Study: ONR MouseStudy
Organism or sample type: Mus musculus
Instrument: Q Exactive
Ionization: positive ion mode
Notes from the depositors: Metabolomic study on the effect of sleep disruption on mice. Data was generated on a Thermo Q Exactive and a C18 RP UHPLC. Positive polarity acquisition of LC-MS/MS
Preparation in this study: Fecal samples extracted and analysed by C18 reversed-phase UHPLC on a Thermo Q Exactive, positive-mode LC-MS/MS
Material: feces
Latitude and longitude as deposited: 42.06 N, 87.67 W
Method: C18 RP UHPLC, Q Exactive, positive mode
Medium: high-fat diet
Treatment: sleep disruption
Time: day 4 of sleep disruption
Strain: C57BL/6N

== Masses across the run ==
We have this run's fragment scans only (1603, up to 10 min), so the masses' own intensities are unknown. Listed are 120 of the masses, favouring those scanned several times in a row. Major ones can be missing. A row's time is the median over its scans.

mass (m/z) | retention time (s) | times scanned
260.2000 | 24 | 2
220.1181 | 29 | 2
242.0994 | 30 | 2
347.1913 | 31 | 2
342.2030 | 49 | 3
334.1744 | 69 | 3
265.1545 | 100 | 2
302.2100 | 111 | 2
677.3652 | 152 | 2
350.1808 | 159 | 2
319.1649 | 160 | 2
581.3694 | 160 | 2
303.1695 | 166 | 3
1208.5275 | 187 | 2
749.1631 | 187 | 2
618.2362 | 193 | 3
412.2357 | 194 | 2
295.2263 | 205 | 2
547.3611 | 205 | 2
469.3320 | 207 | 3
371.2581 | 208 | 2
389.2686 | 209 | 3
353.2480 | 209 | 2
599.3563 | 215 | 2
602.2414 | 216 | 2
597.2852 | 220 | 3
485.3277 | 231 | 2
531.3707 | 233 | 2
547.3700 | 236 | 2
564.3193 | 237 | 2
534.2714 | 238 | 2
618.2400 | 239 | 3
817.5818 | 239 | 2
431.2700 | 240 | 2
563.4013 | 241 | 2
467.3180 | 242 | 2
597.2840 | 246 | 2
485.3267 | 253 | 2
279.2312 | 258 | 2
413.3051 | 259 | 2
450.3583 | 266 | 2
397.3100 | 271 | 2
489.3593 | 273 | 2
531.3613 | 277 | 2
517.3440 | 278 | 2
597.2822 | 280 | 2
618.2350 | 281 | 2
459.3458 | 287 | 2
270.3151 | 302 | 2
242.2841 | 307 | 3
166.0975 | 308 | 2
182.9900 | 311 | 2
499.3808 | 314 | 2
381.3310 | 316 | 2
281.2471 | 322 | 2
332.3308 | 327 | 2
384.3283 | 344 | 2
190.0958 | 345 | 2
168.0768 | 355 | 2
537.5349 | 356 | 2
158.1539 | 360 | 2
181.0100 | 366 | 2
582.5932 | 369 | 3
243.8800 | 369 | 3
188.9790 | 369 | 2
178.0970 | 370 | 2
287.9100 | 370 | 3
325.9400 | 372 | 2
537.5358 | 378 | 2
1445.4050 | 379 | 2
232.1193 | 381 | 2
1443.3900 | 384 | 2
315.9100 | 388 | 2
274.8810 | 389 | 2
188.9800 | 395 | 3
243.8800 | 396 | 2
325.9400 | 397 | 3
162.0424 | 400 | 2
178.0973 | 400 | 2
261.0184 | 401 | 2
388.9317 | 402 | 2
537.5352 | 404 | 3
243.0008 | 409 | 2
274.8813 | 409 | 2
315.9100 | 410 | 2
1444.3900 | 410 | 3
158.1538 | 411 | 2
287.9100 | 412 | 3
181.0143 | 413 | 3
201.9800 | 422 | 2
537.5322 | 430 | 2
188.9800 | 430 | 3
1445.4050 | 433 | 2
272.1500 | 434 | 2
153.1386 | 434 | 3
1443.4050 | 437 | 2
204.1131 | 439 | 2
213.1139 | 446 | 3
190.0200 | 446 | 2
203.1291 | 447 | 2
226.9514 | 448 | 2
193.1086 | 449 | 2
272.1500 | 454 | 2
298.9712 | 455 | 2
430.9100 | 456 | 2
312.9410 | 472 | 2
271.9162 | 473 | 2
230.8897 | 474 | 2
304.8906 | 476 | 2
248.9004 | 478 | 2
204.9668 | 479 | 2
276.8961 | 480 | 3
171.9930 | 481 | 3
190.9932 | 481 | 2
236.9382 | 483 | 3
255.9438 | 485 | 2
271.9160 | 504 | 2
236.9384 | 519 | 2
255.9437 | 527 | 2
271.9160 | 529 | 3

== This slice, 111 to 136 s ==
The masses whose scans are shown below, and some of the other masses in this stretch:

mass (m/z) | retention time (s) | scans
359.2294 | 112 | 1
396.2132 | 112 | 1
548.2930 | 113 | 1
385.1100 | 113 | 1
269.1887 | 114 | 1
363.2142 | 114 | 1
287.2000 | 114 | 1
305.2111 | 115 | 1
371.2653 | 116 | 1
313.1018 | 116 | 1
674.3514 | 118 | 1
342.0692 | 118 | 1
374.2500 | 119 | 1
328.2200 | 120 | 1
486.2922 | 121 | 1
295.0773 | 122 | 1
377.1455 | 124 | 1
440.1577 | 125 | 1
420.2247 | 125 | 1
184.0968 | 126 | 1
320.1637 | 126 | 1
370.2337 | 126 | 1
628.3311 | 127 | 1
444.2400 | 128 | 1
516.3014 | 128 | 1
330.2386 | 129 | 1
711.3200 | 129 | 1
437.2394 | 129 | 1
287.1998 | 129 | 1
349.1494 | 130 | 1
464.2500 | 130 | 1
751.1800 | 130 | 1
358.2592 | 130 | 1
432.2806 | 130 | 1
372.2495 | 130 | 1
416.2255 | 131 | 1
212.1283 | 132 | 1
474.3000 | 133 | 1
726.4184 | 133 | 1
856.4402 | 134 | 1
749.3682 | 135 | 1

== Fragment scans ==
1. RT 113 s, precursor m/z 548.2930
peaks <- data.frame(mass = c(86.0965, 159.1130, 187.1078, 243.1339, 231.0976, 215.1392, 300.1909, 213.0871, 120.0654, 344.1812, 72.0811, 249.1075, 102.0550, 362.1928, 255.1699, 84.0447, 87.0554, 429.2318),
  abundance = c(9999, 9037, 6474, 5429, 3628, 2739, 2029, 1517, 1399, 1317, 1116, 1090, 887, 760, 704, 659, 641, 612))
Fragment formulas: 243.1339 C11H19N2O4+, 187.1078 C8H15N2O3+, 159.1130 C7H15N2O2+, 86.0965 C5H12N+. C23H42N5O10+; most likely C23H41N5O10 as [M+H]+. No structure assigned. (p = 0.93). Likely class: Carboxylic acids and derivatives.
Candidates for C23H41N5O10 [M+H]+, with the chance of each: CC(C)CC(NC(=O)C(NC(=O)C(N)CO)C(C)C)C(=O)NC(CCC(=O)O)C(=O)NC(C(=O)O)C(C)O (in silico): 14%; other: 86%

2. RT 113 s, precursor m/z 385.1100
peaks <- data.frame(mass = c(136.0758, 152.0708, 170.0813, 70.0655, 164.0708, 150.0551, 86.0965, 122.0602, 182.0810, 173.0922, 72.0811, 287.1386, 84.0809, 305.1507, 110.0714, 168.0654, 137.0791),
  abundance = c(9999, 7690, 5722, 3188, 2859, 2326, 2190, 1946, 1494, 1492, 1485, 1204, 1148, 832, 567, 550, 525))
Small ions: 86.0965 C5H12N+, 84.0809 C5H10N+, 72.0811 C4H10N+, 70.0655 C4H8N+.

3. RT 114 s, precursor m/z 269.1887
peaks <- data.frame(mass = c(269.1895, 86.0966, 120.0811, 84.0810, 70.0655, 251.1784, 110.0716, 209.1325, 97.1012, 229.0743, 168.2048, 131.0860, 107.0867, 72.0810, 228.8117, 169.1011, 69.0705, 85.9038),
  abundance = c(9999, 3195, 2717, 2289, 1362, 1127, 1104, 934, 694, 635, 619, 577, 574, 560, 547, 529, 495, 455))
Mass differences fit H2O to 251.1784. Small ions: 169.1011 C13H13+, 131.0860 C10H11+, 97.1012 C7H13+, 69.0705 C5H9+.

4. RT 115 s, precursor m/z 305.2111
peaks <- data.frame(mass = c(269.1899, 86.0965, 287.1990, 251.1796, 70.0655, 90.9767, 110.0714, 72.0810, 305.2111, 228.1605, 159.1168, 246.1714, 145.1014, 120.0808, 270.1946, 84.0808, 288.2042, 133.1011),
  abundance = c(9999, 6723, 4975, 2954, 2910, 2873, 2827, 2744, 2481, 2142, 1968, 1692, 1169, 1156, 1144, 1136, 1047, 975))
Mass differences fit 2 H2O to 269.1899, 3 H2O to 251.1796. Small ions: 159.1168 C12H15+, 145.1014 C11H13+, 86.0965 C5H12N+, 72.0810 C4H10N+, 70.0655 C4H8N+.

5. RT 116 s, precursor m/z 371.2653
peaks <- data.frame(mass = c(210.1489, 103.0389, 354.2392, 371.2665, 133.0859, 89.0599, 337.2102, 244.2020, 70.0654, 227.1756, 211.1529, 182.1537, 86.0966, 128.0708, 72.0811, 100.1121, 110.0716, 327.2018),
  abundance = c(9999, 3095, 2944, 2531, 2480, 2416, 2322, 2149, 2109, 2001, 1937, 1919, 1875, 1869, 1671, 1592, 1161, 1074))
Fragment formulas: 354.2392 C18H32N3O4+, 244.2020 C12H26N3O2+, 210.1489 C12H20NO2+, 103.0389 C4H7O3+. Ion formula probably C18H35N4O4+. (p = 0.72)

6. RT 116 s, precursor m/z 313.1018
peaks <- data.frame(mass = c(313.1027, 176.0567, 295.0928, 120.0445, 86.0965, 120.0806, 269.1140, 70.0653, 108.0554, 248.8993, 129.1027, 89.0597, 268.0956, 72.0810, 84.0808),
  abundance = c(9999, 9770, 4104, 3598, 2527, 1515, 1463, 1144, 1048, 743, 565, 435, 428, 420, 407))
Fragment formulas: 295.0928 C14H11N6O2+, 176.0567 C7H6N5O+, 120.0445 C7H6NO+. Pteroic acid, Nc1nc(O)c2nc(CNc3ccc(C(=O)O)cc3)cnc2n1; C14H12N6O3, [M+H]+. No standard was run. (p = 0.92).
Candidates for C14H12N6O3 [M+H]+, with the chance of each: Pteroic acid, Nc1nc(O)c2nc(CNc3ccc(C(=O)O)cc3)cnc2n1: 92%; other: 8%

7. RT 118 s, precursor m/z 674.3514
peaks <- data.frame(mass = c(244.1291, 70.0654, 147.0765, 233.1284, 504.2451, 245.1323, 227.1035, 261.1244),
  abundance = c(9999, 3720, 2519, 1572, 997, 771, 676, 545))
Tentatively CC(N)C(=O)NC(C(=O)N1CCCC1C(=O)NC(Cc1ccc(O)cc1)C(=O)N1CCCC1C(=O)NC(CCC(N)=O)C(=O)O)C(C)C or a related isomer (C32H47N7O9, [M+H]+). (p = 0.56)

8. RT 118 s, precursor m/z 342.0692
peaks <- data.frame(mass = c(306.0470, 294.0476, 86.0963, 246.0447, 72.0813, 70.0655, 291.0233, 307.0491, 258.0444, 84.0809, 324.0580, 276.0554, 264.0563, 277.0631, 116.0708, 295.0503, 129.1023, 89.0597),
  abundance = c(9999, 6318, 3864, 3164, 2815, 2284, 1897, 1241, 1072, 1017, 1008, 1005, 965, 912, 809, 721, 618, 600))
Mass differences fit H2O to 324.0580, 2 H2O to 306.0470. Small ions: 116.0708 C5H10NO2+, 86.0963 C5H12N+, 84.0809 C5H10N+, 72.0813 C4H10N+, 70.0655 C4H8N+.

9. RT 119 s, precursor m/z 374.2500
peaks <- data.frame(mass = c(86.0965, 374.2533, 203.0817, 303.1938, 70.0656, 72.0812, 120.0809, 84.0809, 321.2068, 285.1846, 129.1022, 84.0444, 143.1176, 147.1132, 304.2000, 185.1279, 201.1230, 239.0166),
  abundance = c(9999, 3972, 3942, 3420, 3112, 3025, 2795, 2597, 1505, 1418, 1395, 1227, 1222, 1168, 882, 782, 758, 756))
Small ions: 120.0809 C8H10N+, 86.0965 C5H12N+, 84.0809 C5H10N+, 72.0812 C4H10N+, 70.0656 C4H8N+.

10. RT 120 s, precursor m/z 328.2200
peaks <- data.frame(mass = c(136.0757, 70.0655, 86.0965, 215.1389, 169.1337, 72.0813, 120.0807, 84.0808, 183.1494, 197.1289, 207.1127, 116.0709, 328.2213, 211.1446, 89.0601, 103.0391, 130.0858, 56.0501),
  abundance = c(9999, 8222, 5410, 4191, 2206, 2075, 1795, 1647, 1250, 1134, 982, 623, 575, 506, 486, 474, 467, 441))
C16H30N3O4+; most likely C16H29N3O4 as [M+H]+. No structure assigned. (p = 0.71).
Candidates for C16H29N3O4 [M+H]+, with the chance of each: CCC(C)C(NC(=O)C1CCCN1C(=O)C(N)C(C)C)C(=O)O: 5%; Diprotin B, CC(C)CC(NC(=O)C1CCCN1C(=O)C(N)C(C)C)C(=O)O: 5%; Ile-Pro-Val, CCC(C)C(N)C(=O)N1CCCC1C(=O)NC(C(=O)O)C(C)C: 5%; other: 85%

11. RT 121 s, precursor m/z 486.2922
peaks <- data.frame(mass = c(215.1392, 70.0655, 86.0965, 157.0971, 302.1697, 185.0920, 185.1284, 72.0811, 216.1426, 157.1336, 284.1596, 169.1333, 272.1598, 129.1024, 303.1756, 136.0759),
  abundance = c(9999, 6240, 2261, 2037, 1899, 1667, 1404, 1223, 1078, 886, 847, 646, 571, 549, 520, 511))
C22H40N5O7+; most likely C22H39N5O7 as [M+H]+. No structure assigned. (p = 0.99).
Candidates for C22H39N5O7 [M+H]+, with the chance of each: CC(C)CC(NC(=O)C(C)N)C(=O)NC(CO)C(=O)N1CCCC1C(=O)NC(C(=O)O)C(C)C (in silico): 6%; CC(C)CC(N)C(=O)NC(C)C(=O)NC(CO)C(=O)N1CCCC1C(=O)NC(C(=O)O)C(C)C (in silico): 6%; other: 88%

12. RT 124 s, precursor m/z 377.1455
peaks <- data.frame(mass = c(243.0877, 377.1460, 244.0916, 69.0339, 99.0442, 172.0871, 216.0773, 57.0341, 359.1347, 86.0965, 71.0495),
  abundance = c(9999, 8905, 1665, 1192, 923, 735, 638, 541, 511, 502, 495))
[M+H]+, C17H20N4O6, Cc1cc2nc3c(O)nc(=O)nc-3n(CC(O)C(O)C(O)CO)c2cc1C, Riboflavin [level 2]

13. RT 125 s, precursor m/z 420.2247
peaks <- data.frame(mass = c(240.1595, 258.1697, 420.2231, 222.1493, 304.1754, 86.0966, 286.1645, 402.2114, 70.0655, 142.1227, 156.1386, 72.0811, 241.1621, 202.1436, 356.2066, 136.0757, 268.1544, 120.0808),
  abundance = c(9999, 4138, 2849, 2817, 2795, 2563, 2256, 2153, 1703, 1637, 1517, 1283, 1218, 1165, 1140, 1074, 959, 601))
Tentative formulas, best first: C19H34NO9+ 0.76. The first would be C19H33NO9 as [M+H]+. Under C19H34NO9+: peaks explained: 258.1697 C13H24NO4+, 240.1595 C13H22NO3+, 222.1493 C13H20NO2+.

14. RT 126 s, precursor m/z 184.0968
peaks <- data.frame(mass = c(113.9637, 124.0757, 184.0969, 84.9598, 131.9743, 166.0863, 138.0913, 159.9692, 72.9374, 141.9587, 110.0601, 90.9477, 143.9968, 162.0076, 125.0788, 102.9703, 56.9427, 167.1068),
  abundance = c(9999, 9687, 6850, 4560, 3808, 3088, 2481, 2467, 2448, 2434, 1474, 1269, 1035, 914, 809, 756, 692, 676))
Mass differences fit H2O to 166.0863, CH2O2 to 138.0913, C2H4O2 to 124.0757. Composition C9H14NO3+; not identified further. This scan alone may not settle the call. Much of the strong signal is not assigned to this ion.

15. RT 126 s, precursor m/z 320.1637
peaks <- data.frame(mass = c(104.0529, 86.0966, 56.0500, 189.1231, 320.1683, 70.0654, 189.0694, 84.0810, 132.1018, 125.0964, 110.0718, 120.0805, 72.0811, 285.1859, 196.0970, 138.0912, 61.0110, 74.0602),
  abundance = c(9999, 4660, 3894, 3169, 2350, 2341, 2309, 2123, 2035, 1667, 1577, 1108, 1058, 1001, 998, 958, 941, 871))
C13H26N3O4S+; most likely C13H25N3O4S as [M+H]+. No structure assigned. (p = 0.95)

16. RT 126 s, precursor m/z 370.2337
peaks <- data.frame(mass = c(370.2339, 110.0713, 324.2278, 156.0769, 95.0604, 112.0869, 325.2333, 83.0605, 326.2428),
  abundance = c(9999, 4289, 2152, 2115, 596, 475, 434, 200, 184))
Ion formula probably C18H32N3O5+. (p = 0.84) Likely class: Carboxylic acids and derivatives.

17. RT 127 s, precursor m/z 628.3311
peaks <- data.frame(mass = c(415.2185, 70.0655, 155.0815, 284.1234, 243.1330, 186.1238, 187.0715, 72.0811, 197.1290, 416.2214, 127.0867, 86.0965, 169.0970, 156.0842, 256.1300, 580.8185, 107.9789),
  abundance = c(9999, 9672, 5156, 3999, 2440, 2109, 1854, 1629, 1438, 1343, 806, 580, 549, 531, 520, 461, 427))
C27H46N7O10+; most likely C27H45N7O10 as [M+H]+. No structure assigned. (p = 0.91)

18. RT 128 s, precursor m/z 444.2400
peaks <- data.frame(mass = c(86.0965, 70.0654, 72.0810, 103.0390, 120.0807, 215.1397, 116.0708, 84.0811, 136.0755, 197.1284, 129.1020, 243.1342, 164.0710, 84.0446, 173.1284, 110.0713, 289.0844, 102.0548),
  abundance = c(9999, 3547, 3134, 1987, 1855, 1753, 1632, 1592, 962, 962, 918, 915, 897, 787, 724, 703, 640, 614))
Small ions: 120.0807 C8H10N+, 103.0390 C4H7O3+, 86.0965 C5H12N+, 72.0810 C4H10N+, 70.0654 C4H8N+.

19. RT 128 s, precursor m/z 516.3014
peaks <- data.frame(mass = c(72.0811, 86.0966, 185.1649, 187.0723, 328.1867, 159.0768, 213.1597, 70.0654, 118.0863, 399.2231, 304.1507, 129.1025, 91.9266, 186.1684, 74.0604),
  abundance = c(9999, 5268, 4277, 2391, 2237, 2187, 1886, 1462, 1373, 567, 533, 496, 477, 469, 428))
C23H42N5O8+; most likely C23H41N5O8 as [M+H]+. No structure assigned. (p = 0.98)

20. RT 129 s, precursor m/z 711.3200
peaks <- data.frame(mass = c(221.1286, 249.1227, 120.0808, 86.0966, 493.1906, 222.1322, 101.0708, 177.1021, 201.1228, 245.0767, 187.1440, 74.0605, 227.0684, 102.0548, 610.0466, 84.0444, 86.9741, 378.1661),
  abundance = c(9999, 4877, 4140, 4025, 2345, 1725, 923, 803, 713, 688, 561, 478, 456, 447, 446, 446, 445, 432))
C31H47N6O13+; most likely C31H46N6O13 as [M+H]+. No structure assigned. (p = 0.95)

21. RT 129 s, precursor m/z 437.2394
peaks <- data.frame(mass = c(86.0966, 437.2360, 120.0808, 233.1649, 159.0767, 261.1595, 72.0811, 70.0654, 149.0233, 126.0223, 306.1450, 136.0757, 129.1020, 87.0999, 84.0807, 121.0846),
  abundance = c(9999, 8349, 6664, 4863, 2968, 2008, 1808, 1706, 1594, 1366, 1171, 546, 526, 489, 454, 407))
Small ions: 120.0808 C8H10N+, 86.0966 C5H12N+, 72.0811 C4H10N+, 70.0654 C4H8N+.

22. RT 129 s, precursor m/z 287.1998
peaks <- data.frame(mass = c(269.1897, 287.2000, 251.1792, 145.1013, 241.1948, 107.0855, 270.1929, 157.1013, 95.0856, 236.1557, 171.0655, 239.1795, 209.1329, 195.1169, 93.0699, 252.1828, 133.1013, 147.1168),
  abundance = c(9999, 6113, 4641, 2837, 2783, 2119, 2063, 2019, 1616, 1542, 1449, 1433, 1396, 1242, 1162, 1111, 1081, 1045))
Composition C19H27O2+; not identified further. (p = 0.98)

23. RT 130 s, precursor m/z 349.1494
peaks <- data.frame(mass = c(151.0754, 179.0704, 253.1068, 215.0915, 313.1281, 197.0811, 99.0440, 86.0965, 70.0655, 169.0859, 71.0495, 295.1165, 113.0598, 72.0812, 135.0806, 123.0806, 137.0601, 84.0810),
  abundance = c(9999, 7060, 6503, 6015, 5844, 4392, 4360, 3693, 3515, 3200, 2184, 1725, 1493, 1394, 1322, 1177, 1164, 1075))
Mass differences fit 2 H2O to 313.1281, 3 H2O to 295.1165, C6H12O6 to 169.0859. Small ions: 86.0965 C5H12N+, 84.0810 C5H10N+, 72.0812 C4H10N+, 71.0495 C4H7O+, 70.0655 C4H8N+.

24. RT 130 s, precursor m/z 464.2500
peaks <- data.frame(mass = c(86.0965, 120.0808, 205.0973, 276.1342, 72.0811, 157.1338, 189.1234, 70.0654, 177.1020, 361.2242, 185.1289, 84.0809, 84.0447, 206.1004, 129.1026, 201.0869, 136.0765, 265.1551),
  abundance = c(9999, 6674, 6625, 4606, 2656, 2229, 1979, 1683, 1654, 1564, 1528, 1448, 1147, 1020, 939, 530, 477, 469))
C22H34N5O6+; most likely C22H33N5O6 as [M+H]+. No structure assigned. (p = 0.95).
Candidates for C22H33N5O6 [M+H]+, with the chance of each: CCC(C)C(NC(=O)C(C)NC(=O)CNC(=O)C(N)Cc1ccccc1)C(=O)NCC(=O)O (in silico): 16%; other: 84%

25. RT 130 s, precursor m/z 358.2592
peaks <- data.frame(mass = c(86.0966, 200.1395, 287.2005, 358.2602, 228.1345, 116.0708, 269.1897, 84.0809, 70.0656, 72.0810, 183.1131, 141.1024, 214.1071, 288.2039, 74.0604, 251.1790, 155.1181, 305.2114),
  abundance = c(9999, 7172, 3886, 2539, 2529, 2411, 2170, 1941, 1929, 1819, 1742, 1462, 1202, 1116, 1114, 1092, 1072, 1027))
Ion formula probably C19H36NO5+. This scan alone may not settle the call. (p = 0.75)

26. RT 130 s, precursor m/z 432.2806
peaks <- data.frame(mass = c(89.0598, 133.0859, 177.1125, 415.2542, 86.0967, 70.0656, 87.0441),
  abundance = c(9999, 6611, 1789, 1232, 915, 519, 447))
Mass differences fit NH3 to 415.2542. Likely Nonaethylene glycol, OCCOCCOCCOCCOCCOCCOCCOCCOCCO (C18H38O10, [M+NH4]+). (p = 0.86).
Candidates for C18H38O10 [M+NH4]+, with the chance of each: Nonaethylene glycol, OCCOCCOCCOCCOCCOCCOCCOCCOCCO: 86%; other: 14%

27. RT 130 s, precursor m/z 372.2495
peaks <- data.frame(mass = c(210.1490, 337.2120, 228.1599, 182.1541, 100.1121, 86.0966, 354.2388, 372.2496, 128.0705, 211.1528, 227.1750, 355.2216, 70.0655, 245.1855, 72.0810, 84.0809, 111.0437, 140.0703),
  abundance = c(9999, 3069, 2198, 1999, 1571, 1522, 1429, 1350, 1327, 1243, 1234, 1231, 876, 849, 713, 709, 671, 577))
Composition C18H34N3O5+; not identified further. (p = 0.99)

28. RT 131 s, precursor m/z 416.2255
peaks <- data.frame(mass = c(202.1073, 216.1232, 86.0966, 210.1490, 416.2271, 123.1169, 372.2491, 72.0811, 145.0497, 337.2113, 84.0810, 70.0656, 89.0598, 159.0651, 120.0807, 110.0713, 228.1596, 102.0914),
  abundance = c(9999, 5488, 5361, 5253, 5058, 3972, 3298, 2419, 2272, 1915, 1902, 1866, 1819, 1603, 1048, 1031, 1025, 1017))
C20H34NO8+; most likely C20H33NO8 as [M+H]+. No structure assigned. This scan alone may not settle the call. (p = 0.73)

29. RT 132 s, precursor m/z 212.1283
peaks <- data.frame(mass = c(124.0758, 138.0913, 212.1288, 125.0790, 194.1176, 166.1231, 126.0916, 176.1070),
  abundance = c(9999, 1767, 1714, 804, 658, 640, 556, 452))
Assigned ions: 194.1176 C11H16NO2+, 138.0913 C8H12NO+, 124.0758 C7H10NO+. Composition C11H18NO3+; not identified further. (p = 1.00)

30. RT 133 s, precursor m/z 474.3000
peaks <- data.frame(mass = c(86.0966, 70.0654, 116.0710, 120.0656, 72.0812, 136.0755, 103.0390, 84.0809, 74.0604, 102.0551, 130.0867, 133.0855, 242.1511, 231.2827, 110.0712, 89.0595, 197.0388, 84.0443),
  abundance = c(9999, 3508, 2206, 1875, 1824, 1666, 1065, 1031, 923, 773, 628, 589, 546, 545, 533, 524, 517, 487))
Small ions: 120.0656 C4H10NO3+, 116.0710 C5H10NO2+, 86.0966 C5H12N+, 72.0812 C4H10N+, 70.0654 C4H8N+. Tentative formulas, best first: C31H40NO3+ 0.48.

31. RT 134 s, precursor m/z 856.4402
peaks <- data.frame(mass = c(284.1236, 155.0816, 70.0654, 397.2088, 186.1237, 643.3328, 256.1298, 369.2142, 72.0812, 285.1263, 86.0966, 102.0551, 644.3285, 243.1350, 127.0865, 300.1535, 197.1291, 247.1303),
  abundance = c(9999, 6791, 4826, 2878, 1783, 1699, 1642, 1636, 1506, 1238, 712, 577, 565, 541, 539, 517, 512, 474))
C37H62N9O14+; most likely C37H61N9O14 as [M+H]+. No structure assigned. (p = 0.96)

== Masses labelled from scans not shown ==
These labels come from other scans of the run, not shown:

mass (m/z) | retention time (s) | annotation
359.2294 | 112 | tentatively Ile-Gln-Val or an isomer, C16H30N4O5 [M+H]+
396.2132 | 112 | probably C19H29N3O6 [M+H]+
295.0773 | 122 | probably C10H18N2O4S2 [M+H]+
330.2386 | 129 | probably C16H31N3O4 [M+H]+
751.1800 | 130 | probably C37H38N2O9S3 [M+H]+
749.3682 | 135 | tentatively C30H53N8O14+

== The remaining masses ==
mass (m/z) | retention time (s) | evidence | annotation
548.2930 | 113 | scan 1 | probably C23H41N5O10 [M+H]+
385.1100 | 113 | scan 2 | unknown
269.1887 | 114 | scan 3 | unknown
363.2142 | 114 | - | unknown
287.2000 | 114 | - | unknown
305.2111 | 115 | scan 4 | unknown
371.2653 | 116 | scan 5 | tentatively C18H35N4O4+
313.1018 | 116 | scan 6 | Pteroic acid, C14H12N6O3 [M+H]+
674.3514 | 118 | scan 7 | tentatively CC(N)C(=O)NC(C(=O)N1CCCC1C(=O)NC(Cc1ccc(O)cc1)C(=O)N1CCCC1C(=O)NC(CCC(N)=O)C(=O)O)C(C)C or an isomer, C32H47N7O9 [M+H]+
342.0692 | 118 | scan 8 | unknown
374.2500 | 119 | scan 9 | unknown
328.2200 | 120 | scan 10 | probably C16H29N3O4 [M+H]+
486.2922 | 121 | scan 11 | probably C22H39N5O7 [M+H]+
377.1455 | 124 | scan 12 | putatively Riboflavin, C17H20N4O6 [M+H]+
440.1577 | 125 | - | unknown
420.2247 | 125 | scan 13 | unknown
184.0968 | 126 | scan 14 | probably C9H14NO3+ (the spectrum may be mixed)
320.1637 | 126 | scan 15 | probably C13H25N3O4S [M+H]+
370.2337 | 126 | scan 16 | tentatively C18H32N3O5+
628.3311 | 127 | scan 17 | probably C27H45N7O10 [M+H]+
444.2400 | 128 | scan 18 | unknown
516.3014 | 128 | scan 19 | probably C23H41N5O8 [M+H]+
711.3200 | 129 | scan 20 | probably C31H46N6O13 [M+H]+
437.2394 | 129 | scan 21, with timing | probably [M+Na]+ of the molecule that gives 432.2806 (likely Nonaethylene glycol), usually a lab contaminant
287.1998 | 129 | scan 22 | C19H27O2+
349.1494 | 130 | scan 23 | unknown
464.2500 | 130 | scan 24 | probably C22H33N5O6 [M+H]+
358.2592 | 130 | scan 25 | tentatively C19H36NO5+
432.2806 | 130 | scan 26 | likely Nonaethylene glycol, C18H38O10 [M+NH4]+, usually a lab contaminant
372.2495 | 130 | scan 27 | C18H34N3O5+
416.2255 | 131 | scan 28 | probably C20H33NO8 [M+H]+
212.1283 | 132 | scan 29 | C11H18NO3+
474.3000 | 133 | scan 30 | unknown
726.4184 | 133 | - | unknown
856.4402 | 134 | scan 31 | probably C37H61N9O14 [M+H]+

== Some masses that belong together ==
- At 130 s, 2 masses probably come from one molecule, likely Nonaethylene glycol (C18H38O10), usually a lab contaminant: 432.2806 [M+NH4]+ and 437.2394 [M+Na]+.